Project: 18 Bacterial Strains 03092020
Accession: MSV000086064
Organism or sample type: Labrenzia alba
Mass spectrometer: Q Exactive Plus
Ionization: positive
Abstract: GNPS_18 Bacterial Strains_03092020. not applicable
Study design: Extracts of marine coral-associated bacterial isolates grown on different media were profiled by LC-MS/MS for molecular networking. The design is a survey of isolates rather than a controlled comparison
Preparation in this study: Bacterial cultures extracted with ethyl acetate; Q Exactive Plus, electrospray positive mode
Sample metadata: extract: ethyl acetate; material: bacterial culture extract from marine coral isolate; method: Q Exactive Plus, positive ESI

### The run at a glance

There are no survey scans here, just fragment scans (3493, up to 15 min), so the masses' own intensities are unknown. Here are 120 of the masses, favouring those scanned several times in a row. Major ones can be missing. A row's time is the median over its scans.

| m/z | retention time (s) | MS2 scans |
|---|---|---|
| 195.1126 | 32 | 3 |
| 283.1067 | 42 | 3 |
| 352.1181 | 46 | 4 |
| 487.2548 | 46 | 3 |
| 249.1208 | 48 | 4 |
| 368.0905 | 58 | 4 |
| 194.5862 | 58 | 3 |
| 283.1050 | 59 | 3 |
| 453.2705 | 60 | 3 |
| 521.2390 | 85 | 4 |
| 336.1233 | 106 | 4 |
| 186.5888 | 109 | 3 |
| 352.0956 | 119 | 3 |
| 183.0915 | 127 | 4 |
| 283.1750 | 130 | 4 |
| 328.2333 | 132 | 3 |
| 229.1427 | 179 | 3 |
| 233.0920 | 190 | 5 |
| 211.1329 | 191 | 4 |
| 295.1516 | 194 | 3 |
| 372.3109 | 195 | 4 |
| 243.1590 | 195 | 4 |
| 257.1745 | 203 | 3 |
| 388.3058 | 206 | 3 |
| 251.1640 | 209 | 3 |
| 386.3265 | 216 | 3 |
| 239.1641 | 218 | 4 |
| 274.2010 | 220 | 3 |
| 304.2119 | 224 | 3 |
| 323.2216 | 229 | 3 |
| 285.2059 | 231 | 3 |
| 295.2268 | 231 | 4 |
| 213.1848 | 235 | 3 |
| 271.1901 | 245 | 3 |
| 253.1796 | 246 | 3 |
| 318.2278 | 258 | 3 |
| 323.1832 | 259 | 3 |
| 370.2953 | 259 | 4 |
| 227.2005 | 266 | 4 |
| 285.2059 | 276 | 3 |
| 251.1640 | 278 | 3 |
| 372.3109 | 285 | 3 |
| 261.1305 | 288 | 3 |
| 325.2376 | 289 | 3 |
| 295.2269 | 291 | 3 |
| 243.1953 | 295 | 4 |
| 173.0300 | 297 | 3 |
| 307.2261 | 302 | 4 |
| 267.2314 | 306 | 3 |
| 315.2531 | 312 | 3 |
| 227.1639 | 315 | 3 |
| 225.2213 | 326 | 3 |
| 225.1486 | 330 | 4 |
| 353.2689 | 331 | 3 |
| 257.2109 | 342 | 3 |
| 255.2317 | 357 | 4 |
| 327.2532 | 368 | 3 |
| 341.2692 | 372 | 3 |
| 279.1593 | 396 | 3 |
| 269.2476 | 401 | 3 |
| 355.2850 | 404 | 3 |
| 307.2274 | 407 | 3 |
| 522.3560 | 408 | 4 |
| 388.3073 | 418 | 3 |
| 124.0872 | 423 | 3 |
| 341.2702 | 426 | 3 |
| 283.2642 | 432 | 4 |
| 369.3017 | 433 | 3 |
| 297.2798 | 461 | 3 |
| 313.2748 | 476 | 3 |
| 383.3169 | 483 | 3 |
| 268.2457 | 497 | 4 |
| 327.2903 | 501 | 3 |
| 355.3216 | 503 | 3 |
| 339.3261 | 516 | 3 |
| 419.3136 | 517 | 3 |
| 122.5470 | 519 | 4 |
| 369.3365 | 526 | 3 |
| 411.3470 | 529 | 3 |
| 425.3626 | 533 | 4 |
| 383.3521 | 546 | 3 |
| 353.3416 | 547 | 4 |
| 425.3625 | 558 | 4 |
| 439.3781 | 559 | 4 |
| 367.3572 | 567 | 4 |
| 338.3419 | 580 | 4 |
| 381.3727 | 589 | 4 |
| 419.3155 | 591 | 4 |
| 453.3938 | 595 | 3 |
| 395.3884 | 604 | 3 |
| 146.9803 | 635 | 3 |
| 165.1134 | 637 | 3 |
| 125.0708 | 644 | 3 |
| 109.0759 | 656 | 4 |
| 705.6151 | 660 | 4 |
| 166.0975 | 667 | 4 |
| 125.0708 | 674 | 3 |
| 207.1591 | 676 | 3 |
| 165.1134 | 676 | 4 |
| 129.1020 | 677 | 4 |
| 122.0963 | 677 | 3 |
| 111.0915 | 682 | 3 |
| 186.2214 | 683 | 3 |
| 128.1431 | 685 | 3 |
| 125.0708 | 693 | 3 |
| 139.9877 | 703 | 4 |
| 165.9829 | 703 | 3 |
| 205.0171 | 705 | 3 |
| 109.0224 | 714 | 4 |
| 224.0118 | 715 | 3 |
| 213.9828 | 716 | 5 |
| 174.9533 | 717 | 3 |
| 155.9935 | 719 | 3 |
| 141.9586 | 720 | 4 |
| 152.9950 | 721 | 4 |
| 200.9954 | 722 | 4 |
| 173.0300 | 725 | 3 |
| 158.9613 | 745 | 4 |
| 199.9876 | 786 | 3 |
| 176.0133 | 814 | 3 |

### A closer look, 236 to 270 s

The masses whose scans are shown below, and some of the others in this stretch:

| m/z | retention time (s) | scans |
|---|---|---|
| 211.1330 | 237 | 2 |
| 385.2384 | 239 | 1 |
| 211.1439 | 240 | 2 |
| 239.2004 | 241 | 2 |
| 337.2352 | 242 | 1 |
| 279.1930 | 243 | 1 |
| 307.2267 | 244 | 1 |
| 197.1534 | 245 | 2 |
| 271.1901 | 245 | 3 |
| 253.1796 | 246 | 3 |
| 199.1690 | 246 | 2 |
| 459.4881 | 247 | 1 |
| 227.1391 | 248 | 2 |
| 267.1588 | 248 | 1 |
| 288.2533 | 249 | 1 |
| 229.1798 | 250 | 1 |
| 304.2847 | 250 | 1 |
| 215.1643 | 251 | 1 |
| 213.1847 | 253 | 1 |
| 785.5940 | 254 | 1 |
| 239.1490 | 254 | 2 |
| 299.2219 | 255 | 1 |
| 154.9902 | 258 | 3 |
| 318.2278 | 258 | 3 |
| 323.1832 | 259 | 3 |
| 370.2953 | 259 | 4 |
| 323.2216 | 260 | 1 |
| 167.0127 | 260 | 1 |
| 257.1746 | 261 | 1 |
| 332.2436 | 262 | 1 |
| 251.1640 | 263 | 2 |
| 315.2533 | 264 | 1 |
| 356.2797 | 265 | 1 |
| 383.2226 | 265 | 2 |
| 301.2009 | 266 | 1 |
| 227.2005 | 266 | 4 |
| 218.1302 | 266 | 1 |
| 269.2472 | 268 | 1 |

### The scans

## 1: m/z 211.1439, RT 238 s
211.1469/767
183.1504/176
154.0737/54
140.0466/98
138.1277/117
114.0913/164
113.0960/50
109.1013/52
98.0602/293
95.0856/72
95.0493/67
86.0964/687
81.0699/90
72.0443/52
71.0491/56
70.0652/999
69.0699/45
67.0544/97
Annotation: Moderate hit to Cyclo(proline-leucine), CC(C)CC1NC(=O)C2CCCN2C1=O; C11H18N2O2 as [M+H]+. The formula is firmer than the structure.
Assigned peaks: 138.1277 C9H16N+ (loss of C2H3NO2) | 114.0913 C6H12NO+ (loss of C5H7NO) | 98.0602 C5H8NO+ | 86.0964 C5H12N+ | 72.0443 C3H6NO+ | 70.0652 C4H8N+

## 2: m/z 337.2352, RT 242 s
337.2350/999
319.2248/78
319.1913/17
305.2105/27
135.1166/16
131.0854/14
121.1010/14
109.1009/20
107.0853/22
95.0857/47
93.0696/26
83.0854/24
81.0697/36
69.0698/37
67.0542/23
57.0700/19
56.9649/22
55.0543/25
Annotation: Ion formula probably C18H34NaO4+. Confidence 0.65.
Assigned peaks: 337.2350 C18H34NaO4+ precursor | 319.2248 C18H32NaO3+ (loss of H2O) | 135.1166 C10H15+ | 131.0854 C10H11+ | 109.1009 C8H13+ | 107.0853 C8H11+ | 95.0857 C7H11+ | 93.0696 C7H9+ | 83.0854 C6H11+ | 81.0697 C6H9+ | 69.0698 C5H9+ | 67.0542 C5H7+ | 57.0700 C4H9+ | 55.0543 C4H7+

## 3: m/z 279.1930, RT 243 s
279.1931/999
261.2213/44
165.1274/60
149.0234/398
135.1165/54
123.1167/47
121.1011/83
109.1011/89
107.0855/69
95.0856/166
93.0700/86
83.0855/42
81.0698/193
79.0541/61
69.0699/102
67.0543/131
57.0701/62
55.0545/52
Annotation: Low-mass fragments fit 123.1167 C9H15+, 109.1011 C8H13+, 95.0856 C7H11+, 83.0855 C6H11+, 81.0698 C6H9+, 79.0541 C6H7+, 69.0699 C5H9+, 67.0543 C5H7+, 57.0701 C4H9+, 55.0545 C4H7+. Candidate ion formulas, none certain: C15H28NaO3+ 0.15. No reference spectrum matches.

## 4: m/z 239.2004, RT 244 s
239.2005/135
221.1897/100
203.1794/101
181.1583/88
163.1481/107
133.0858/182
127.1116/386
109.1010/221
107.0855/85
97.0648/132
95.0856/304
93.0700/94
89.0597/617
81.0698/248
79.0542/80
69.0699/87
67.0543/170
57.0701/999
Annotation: Ion C15H27O2+, likely [M+H]+ of C15H26O2; structure open. Confidence 0.92.
Assigned peaks: 239.2005 C15H27O2+ precursor | 221.1897 C15H25O+ (loss of H2O) | 203.1794 C15H23+ (loss of 2 H2O) | 181.1583 C12H21O+ (loss of C3H6O) | 163.1481 C12H19+ (loss of C3H8O2) | 127.1116 C8H15O+ | 109.1010 C8H13+ | 107.0855 C8H11+ | 97.0648 C6H9O+ | 95.0856 C7H11+ | 93.0700 C7H9+ | 81.0698 C6H9+ | 79.0542 C6H7+ | 69.0699 C5H9+ | 67.0543 C5H7+ | 57.0701 C4H9+

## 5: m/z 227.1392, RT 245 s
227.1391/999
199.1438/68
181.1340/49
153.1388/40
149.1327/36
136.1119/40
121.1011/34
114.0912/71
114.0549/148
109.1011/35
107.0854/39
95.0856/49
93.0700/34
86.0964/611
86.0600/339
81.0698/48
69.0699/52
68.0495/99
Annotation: Level 3: C11H18N2O3 | [M+H]+ | cyclo(L-Leu-L-4-Hyp) or isomer | C1(=O)NC(CC(C)C)C(=O)N2CC(O)CC12.
Assigned peaks: 227.1391 C11H19N2O3+ precursor | 199.1438 C10H19N2O2+ (loss of CO) | 181.1340 C10H17N2O+ (loss of CH2O2) | 153.1388 C9H17N2+ (loss of C2H2O3) | 136.1119 C9H14N+ (loss of C2H5NO3) | 114.0912 C6H12NO+ | 114.0549 C5H8NO2+ | 86.0964 C5H12N+ | 86.0600 C4H8NO+ | 68.0495 C4H6N+

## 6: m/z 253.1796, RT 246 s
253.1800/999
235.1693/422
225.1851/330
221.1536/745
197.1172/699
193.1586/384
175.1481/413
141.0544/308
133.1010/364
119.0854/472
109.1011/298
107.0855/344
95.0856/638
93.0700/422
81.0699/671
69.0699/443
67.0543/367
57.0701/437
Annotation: Composition C15H25O3+; not identified further. Confidence 1.00.
Assigned peaks: 253.1800 C15H25O3+ precursor | 235.1693 C15H23O2+ (loss of H2O) | 225.1851 C14H25O2+ (loss of CO) | 221.1536 C14H21O2+ (loss of CH4O) | 197.1172 C11H17O3+ (loss of C4H8) | 193.1586 C13H21O+ (loss of C2H4O2) | 175.1481 C13H19+ (loss of C2H6O3) | 141.0544 C7H9O3+ | 133.1010 C10H13+ | 119.0854 C9H11+ | 109.1011 C8H13+ | 107.0855 C8H11+ | 95.0856 C7H11+ | 93.0700 C7H9+ | 81.0699 C6H9+ | 69.0699 C5H9+ | 67.0543 C5H7+ | 57.0701 C4H9+

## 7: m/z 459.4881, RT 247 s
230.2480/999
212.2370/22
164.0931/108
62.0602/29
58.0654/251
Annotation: Ion formula probably C28H63N2O2+. Confidence 0.71.
Assigned peaks: 230.2480 C14H32NO+ | 58.0654 C3H8N+

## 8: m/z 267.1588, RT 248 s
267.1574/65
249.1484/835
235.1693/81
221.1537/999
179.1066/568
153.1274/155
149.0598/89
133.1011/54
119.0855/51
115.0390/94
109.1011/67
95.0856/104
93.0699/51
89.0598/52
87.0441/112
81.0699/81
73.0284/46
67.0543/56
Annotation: Composition C15H23O4+; not identified further. Confidence 0.99.
Assigned peaks: 267.1574 C15H23O4+ precursor | 249.1484 C15H21O3+ (loss of H2O) | 221.1537 C14H21O2+ (loss of CH2O2) | 179.1066 C11H15O2+ (loss of C4H8O2) | 153.1274 C10H17O+ | 149.0598 C9H9O2+ | 133.1011 C10H13+ | 119.0855 C9H11+ | 115.0390 C5H7O3+ | 109.1011 C8H13+ | 95.0856 C7H11+ | 93.0699 C7H9+ | 87.0441 C4H7O2+ | 81.0699 C6H9+ | 73.0284 C3H5O2+ | 67.0543 C5H7+

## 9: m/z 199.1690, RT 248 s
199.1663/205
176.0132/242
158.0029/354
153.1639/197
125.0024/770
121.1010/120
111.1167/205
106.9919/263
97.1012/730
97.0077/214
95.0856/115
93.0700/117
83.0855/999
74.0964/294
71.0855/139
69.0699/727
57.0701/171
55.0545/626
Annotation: Ion C12H23O2+, likely [M+H]+ of C12H22O2; structure open. Confidence 0.94.
Assigned peaks: 153.1639 C11H21+ (loss of CH2O2) | 111.1167 C8H15+ (loss of C4H8O2) | 97.1012 C7H13+ | 95.0856 C7H11+ | 93.0700 C7H9+ | 83.0855 C6H11+ | 71.0855 C5H11+ | 69.0699 C5H9+ | 57.0701 C4H9+ | 55.0545 C4H7+

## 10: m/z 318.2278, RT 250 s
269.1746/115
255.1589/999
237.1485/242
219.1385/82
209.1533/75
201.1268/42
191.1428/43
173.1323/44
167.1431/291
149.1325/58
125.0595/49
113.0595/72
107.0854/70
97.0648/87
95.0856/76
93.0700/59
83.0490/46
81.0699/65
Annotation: Ion C16H32NO5+, likely [M+NH4]+ of C16H28O5; structure open. Confidence 0.94.
Assigned peaks: 269.1746 C15H25O4+ | 255.1589 C14H23O4+ | 237.1485 C14H21O3+ | 219.1385 C14H19O2+ | 209.1533 C13H21O2+ | 201.1268 C14H17O+ | 191.1428 C13H19O+ | 173.1323 C13H17+ | 167.1431 C11H19O+ | 149.1325 C11H17+ | 125.0595 C7H9O2+ | 113.0595 C6H9O2+ | 107.0854 C8H11+ | 97.0648 C6H9O+ | 95.0856 C7H11+ | 93.0700 C7H9+ | 83.0490 C5H7O+ | 81.0699 C6H9+
Chance of each structure for C16H28O5 [M+NH4]+: 33% dimethyl 3-oxotetradecanedioate, COC(=O)CCCCCCCCCCC(=O)CC(=O)OC | 67% other

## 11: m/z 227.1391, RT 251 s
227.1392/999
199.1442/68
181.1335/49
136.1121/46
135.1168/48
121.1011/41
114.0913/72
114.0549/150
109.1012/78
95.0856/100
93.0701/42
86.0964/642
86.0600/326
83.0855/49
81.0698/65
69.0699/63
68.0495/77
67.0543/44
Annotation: [M+H]+ of C11H18N2O3. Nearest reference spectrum cyclo(L-Leu-L-4-Hyp), CC(C)CC1NC(=O)C2CC(O)CN2C1=O; the fit is partial, so an isomer is as likely.
Assigned peaks: 227.1392 C11H19N2O3+ precursor | 199.1442 C10H19N2O2+ (loss of CO) | 181.1335 C10H17N2O+ (loss of CH2O2) | 136.1121 C9H14N+ (loss of C2H5NO3) | 114.0913 C6H12NO+ | 114.0549 C5H8NO2+ | 86.0964 C5H12N+ | 86.0600 C4H8NO+ | 68.0495 C4H6N+

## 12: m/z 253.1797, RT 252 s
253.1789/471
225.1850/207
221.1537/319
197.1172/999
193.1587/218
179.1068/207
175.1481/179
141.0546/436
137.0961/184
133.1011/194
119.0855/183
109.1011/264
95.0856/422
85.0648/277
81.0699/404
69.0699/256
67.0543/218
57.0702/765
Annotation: Ion C15H25O3+, likely [M+H]+ of C15H24O3; structure open. Confidence 0.90.
Assigned peaks: 253.1789 C15H25O3+ precursor | 225.1850 C14H25O2+ (loss of CO) | 221.1537 C14H21O2+ (loss of CH4O) | 197.1172 C11H17O3+ (loss of C4H8) | 193.1587 C13H21O+ (loss of C2H4O2) | 179.1068 C11H15O2+ (loss of C4H10O) | 175.1481 C13H19+ (loss of C2H6O3) | 141.0546 C7H9O3+ | 137.0961 C9H13O+ | 133.1011 C10H13+ | 119.0855 C9H11+ | 109.1011 C8H13+ | 95.0856 C7H11+ | 85.0648 C5H9O+ | 81.0699 C6H9+ | 69.0699 C5H9+ | 67.0543 C5H7+ | 57.0702 C4H9+

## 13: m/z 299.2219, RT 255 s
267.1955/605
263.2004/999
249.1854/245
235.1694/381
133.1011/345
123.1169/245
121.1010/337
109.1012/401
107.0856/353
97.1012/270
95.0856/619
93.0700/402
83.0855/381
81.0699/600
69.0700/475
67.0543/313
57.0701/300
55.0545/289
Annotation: Composition C17H31O4+; not identified further. Confidence 1.00.
Assigned peaks: 267.1955 C16H27O3+ (loss of CH4O) | 263.2004 C17H27O2+ (loss of 2 H2O) | 249.1854 C16H25O2+ | 235.1694 C15H23O2+ | 133.1011 C10H13+ | 123.1169 C9H15+ | 109.1012 C8H13+ | 107.0856 C8H11+ | 97.1012 C7H13+ | 95.0856 C7H11+ | 93.0700 C7H9+ | 83.0855 C6H11+ | 81.0699 C6H9+ | 69.0700 C5H9+ | 67.0543 C5H7+ | 57.0701 C4H9+ | 55.0545 C4H7+

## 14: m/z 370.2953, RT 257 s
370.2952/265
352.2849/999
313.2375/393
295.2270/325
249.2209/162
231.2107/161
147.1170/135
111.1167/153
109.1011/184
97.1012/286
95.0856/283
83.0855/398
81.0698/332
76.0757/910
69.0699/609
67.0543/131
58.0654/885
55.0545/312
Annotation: Composition C21H40NO4+; not identified further. Confidence 1.00. Class: Fatty Acyls.
Assigned peaks: 370.2952 C21H40NO4+ precursor | 352.2849 C21H38NO3+ (loss of H2O) | 313.2375 C18H33O4+ (loss of C3H7N) | 295.2270 C18H31O3+ (loss of C3H9NO) | 249.2209 C17H29O+ | 147.1170 C11H15+ | 111.1167 C8H15+ | 109.1011 C8H13+ | 97.1012 C7H13+ | 95.0856 C7H11+ | 83.0855 C6H11+ | 81.0698 C6H9+ | 76.0757 C3H10NO+ | 69.0699 C5H9+ | 67.0543 C5H7+ | 58.0654 C3H8N+ | 55.0545 C4H7+

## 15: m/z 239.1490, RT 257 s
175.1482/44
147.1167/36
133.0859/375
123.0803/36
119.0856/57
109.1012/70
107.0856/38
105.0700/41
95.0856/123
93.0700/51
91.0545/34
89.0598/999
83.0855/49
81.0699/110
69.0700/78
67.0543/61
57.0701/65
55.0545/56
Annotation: [M+H]+ of C10H22O6, probably pentaethylene glycol, OCCOCCOCCOCCOCCO. Confidence 0.83.
Assigned peaks: 133.0859 C6H13O3+ from *CCOCCOCCO | 119.0856 C9H11+ | 109.1012 C8H13+ | 105.0700 C8H9+ | 95.0856 C7H11+ | 93.0700 C7H9+ | 89.0598 C4H9O2+ from *CCOCCO | 83.0855 C6H11+ | 81.0699 C6H9+ | 69.0700 C5H9+ | 67.0543 C5H7+ | 57.0701 C4H9+ | 55.0545 C4H7+
Chance of each structure for C10H22O6 [M+H]+: 83% pentaethylene glycol, OCCOCCOCCOCCOCCO | 17% other

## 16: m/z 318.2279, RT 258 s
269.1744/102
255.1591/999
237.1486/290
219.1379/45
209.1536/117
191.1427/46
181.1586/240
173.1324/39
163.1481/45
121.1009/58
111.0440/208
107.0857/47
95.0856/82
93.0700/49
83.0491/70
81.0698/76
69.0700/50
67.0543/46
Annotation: Ion C16H32NO5+, likely [M+NH4]+ of C16H28O5; structure open. Confidence 0.97.
Assigned peaks: 269.1744 C15H25O4+ | 255.1591 C14H23O4+ | 237.1486 C14H21O3+ | 219.1379 C14H19O2+ | 209.1536 C13H21O2+ | 191.1427 C13H19O+ | 181.1586 C12H21O+ | 163.1481 C12H19+ | 111.0440 C6H7O2+ | 107.0857 C8H11+ | 95.0856 C7H11+ | 93.0700 C7H9+ | 83.0491 C5H7O+ | 81.0698 C6H9+ | 69.0700 C5H9+ | 67.0543 C5H7+

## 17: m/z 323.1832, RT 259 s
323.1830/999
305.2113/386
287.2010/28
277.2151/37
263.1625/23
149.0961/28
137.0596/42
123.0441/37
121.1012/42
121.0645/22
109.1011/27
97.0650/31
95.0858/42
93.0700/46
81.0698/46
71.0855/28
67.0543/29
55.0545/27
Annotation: Comes out with scan 10, and the two masses fit one molecule, C16H28O5, as [M+NH4]+ there and [M+Na]+ here. Without that clue: Low-mass fragments fit 123.0441 C7H7O2+, 109.1011 C8H13+, 97.0650 C6H9O+, 95.0858 C7H11+, 93.0700 C7H9+, 81.0698 C6H9+, 71.0855 C5H11+, 67.0543 C5H7+, 55.0545 C4H7+. No confident formula. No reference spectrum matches.

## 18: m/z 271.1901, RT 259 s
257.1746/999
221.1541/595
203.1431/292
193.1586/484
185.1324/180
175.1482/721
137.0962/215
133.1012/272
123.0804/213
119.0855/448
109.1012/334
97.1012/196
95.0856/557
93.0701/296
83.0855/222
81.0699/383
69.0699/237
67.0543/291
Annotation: Tentatively the lipid FA 14:2;O2 methyl ester (C15H26O4, [M+H]+). Confidence 0.54.
Assigned peaks: 257.1746 C14H25O4+ (loss of CH2) | 221.1541 C14H21O2+ | 203.1431 C14H19O+ | 193.1586 C13H21O+ (loss of C2H6O3) | 185.1324 C14H17+ | 175.1482 C13H19+ | 137.0962 C9H13O+ | 133.1012 C10H13+ | 123.0804 C8H11O+ | 119.0855 C9H11+ | 109.1012 C8H13+ | 97.1012 C7H13+ | 95.0856 C7H11+ | 93.0701 C7H9+ | 83.0855 C6H11+ | 81.0699 C6H9+ | 69.0699 C5H9+ | 67.0543 C5H7+

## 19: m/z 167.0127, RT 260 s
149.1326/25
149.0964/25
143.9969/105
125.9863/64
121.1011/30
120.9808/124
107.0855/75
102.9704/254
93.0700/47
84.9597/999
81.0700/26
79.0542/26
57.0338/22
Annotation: Reads as inorganic or metal-containing ion. Confidence 0.80.

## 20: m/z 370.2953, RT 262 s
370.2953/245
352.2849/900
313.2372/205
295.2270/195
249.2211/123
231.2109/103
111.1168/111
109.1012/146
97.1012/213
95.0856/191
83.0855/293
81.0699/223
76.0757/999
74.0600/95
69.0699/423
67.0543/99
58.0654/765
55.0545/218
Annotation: Composition C21H40NO4+; not identified further. Confidence 1.00.
Assigned peaks: 370.2953 C21H40NO4+ precursor | 352.2849 C21H38NO3+ (loss of H2O) | 313.2372 C18H33O4+ (loss of C3H7N) | 295.2270 C18H31O3+ (loss of C3H9NO) | 249.2211 C17H29O+ | 111.1168 C8H15+ | 109.1012 C8H13+ | 97.1012 C7H13+ | 95.0856 C7H11+ | 83.0855 C6H11+ | 81.0699 C6H9+ | 76.0757 C3H10NO+ | 74.0600 C3H8NO+ | 69.0699 C5H9+ | 67.0543 C5H7+ | 58.0654 C3H8N+ | 55.0545 C4H7+

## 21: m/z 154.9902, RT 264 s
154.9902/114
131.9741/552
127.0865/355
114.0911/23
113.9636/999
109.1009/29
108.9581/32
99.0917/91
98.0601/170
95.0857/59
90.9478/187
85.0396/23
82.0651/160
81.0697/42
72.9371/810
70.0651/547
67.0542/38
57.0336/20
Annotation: Reads as iron adduct ion (FeC4H7N2O+). Confidence 0.95.

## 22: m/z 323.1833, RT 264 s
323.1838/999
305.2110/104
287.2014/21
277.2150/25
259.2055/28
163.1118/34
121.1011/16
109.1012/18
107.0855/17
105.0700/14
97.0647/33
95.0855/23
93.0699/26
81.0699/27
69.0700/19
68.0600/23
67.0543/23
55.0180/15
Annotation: This mass peaks at the same time as that of scan 10, and the two masses fit one molecule, C16H28O5, as [M+NH4]+ there and [M+Na]+ here. The ion is then C16H28NaO5+.
Assigned peaks: 323.1838 C16H28NaO5+ precursor | 163.1118 C11H15O+ | 109.1012 C8H13+ | 107.0855 C8H11+ | 105.0700 C8H9+ | 97.0647 C6H9O+ | 95.0855 C7H11+ | 93.0699 C7H9+ | 81.0699 C6H9+ | 69.0700 C5H9+ | 67.0543 C5H7+ | 55.0180 C3H3O+

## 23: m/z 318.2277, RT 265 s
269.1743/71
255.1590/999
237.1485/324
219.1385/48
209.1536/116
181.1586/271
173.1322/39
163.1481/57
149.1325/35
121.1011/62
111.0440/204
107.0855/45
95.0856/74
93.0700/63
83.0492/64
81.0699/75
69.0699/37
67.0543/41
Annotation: Ion C16H32NO5+, likely [M+NH4]+ of C16H28O5; structure open. Confidence 0.98.
Assigned peaks: 269.1743 C15H25O4+ | 255.1590 C14H23O4+ | 237.1485 C14H21O3+ | 219.1385 C14H19O2+ | 209.1536 C13H21O2+ | 181.1586 C12H21O+ | 163.1481 C12H19+ | 111.0440 C6H7O2+ | 107.0855 C8H11+ | 95.0856 C7H11+ | 93.0700 C7H9+ | 83.0492 C5H7O+ | 81.0699 C6H9+ | 67.0543 C5H7+

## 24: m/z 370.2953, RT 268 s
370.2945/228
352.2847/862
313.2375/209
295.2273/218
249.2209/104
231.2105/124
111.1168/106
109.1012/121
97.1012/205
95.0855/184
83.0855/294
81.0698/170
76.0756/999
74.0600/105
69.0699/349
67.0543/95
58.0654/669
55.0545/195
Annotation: Composition C21H40NO4+; not identified further. Confidence 1.00.
Assigned peaks: 370.2945 C21H40NO4+ precursor | 352.2847 C21H38NO3+ (loss of H2O) | 313.2375 C18H33O4+ (loss of C3H7N) | 295.2273 C18H31O3+ (loss of C3H9NO) | 249.2209 C17H29O+ | 111.1168 C8H15+ | 109.1012 C8H13+ | 97.1012 C7H13+ | 95.0855 C7H11+ | 83.0855 C6H11+ | 81.0698 C6H9+ | 76.0756 C3H10NO+ | 74.0600 C3H8NO+ | 69.0699 C5H9+ | 67.0543 C5H7+ | 58.0654 C3H8N+ | 55.0545 C4H7+

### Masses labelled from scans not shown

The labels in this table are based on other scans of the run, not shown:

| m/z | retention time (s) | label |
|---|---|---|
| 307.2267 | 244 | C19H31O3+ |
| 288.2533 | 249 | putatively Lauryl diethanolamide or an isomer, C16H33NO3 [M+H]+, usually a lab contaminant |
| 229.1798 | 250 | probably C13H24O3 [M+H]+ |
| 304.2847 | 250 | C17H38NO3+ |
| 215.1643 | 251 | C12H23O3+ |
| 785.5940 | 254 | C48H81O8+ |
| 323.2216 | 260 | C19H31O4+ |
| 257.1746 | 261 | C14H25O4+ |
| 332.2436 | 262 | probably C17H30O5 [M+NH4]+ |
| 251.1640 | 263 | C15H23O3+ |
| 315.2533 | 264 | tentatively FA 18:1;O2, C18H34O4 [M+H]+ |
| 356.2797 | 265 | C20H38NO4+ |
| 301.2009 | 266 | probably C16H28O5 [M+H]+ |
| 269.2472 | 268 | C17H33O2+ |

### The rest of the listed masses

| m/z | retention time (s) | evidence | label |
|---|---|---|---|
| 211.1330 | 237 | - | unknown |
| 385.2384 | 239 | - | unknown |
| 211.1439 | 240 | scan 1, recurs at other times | tentatively Cyclo(proline-leucine) or an isomer, C11H18N2O2 [M+H]+ (perhaps background, or a peak's tail) |
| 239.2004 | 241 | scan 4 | probably C15H26O2 [M+H]+ |
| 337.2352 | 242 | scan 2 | tentatively C18H34NaO4+ |
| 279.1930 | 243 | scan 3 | unknown |
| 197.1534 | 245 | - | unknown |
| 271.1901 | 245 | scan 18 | tentatively FA 14:2;O2 methyl ester, C15H26O4 [M+H]+ |
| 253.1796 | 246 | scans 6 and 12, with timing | probably [M+H-H2O]+ of the molecule that gives 271.1901 (tentatively FA 14:2;O2 methyl ester) |
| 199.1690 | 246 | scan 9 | probably C12H22O2 [M+H]+ |
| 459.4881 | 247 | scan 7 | tentatively C28H63N2O2+ |
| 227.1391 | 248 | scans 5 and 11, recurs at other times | tentatively cyclo(L-Leu-L-4-Hyp) or an isomer, C11H18N2O3 [M+H]+ (perhaps background, or a peak's tail) |
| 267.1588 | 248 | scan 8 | C15H23O4+ |
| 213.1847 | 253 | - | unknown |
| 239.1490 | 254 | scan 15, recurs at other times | likely pentaethylene glycol, C10H22O6 [M+H]+, usually a lab contaminant (perhaps background, or a peak's tail) |
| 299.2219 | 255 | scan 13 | C17H31O4+ |
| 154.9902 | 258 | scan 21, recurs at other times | probably an iron adduct ion (perhaps background, or a peak's tail) |
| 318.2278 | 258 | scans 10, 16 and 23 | probably C16H28O5 [M+NH4]+ |
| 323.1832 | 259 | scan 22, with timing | probably [M+Na]+ of the molecule that gives 318.2278 (C16H28O5) |
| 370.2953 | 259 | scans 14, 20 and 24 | C21H40NO4+ |
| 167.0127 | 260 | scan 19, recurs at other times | probably an inorganic or metal-containing ion (perhaps background, or a peak's tail) |
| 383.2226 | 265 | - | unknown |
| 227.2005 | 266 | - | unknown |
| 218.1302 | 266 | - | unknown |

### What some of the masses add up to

- At 245 s, 2 masses probably come from one molecule, tentatively FA 14:2;O2 methyl ester (C15H26O4): 271.1901 [M+H]+ and 253.1796 [M+H-H2O]+.
- At 258 s, 2 masses probably come from one molecule, C16H28O5: 318.2278 [M+NH4]+ and 323.1832 [M+Na]+.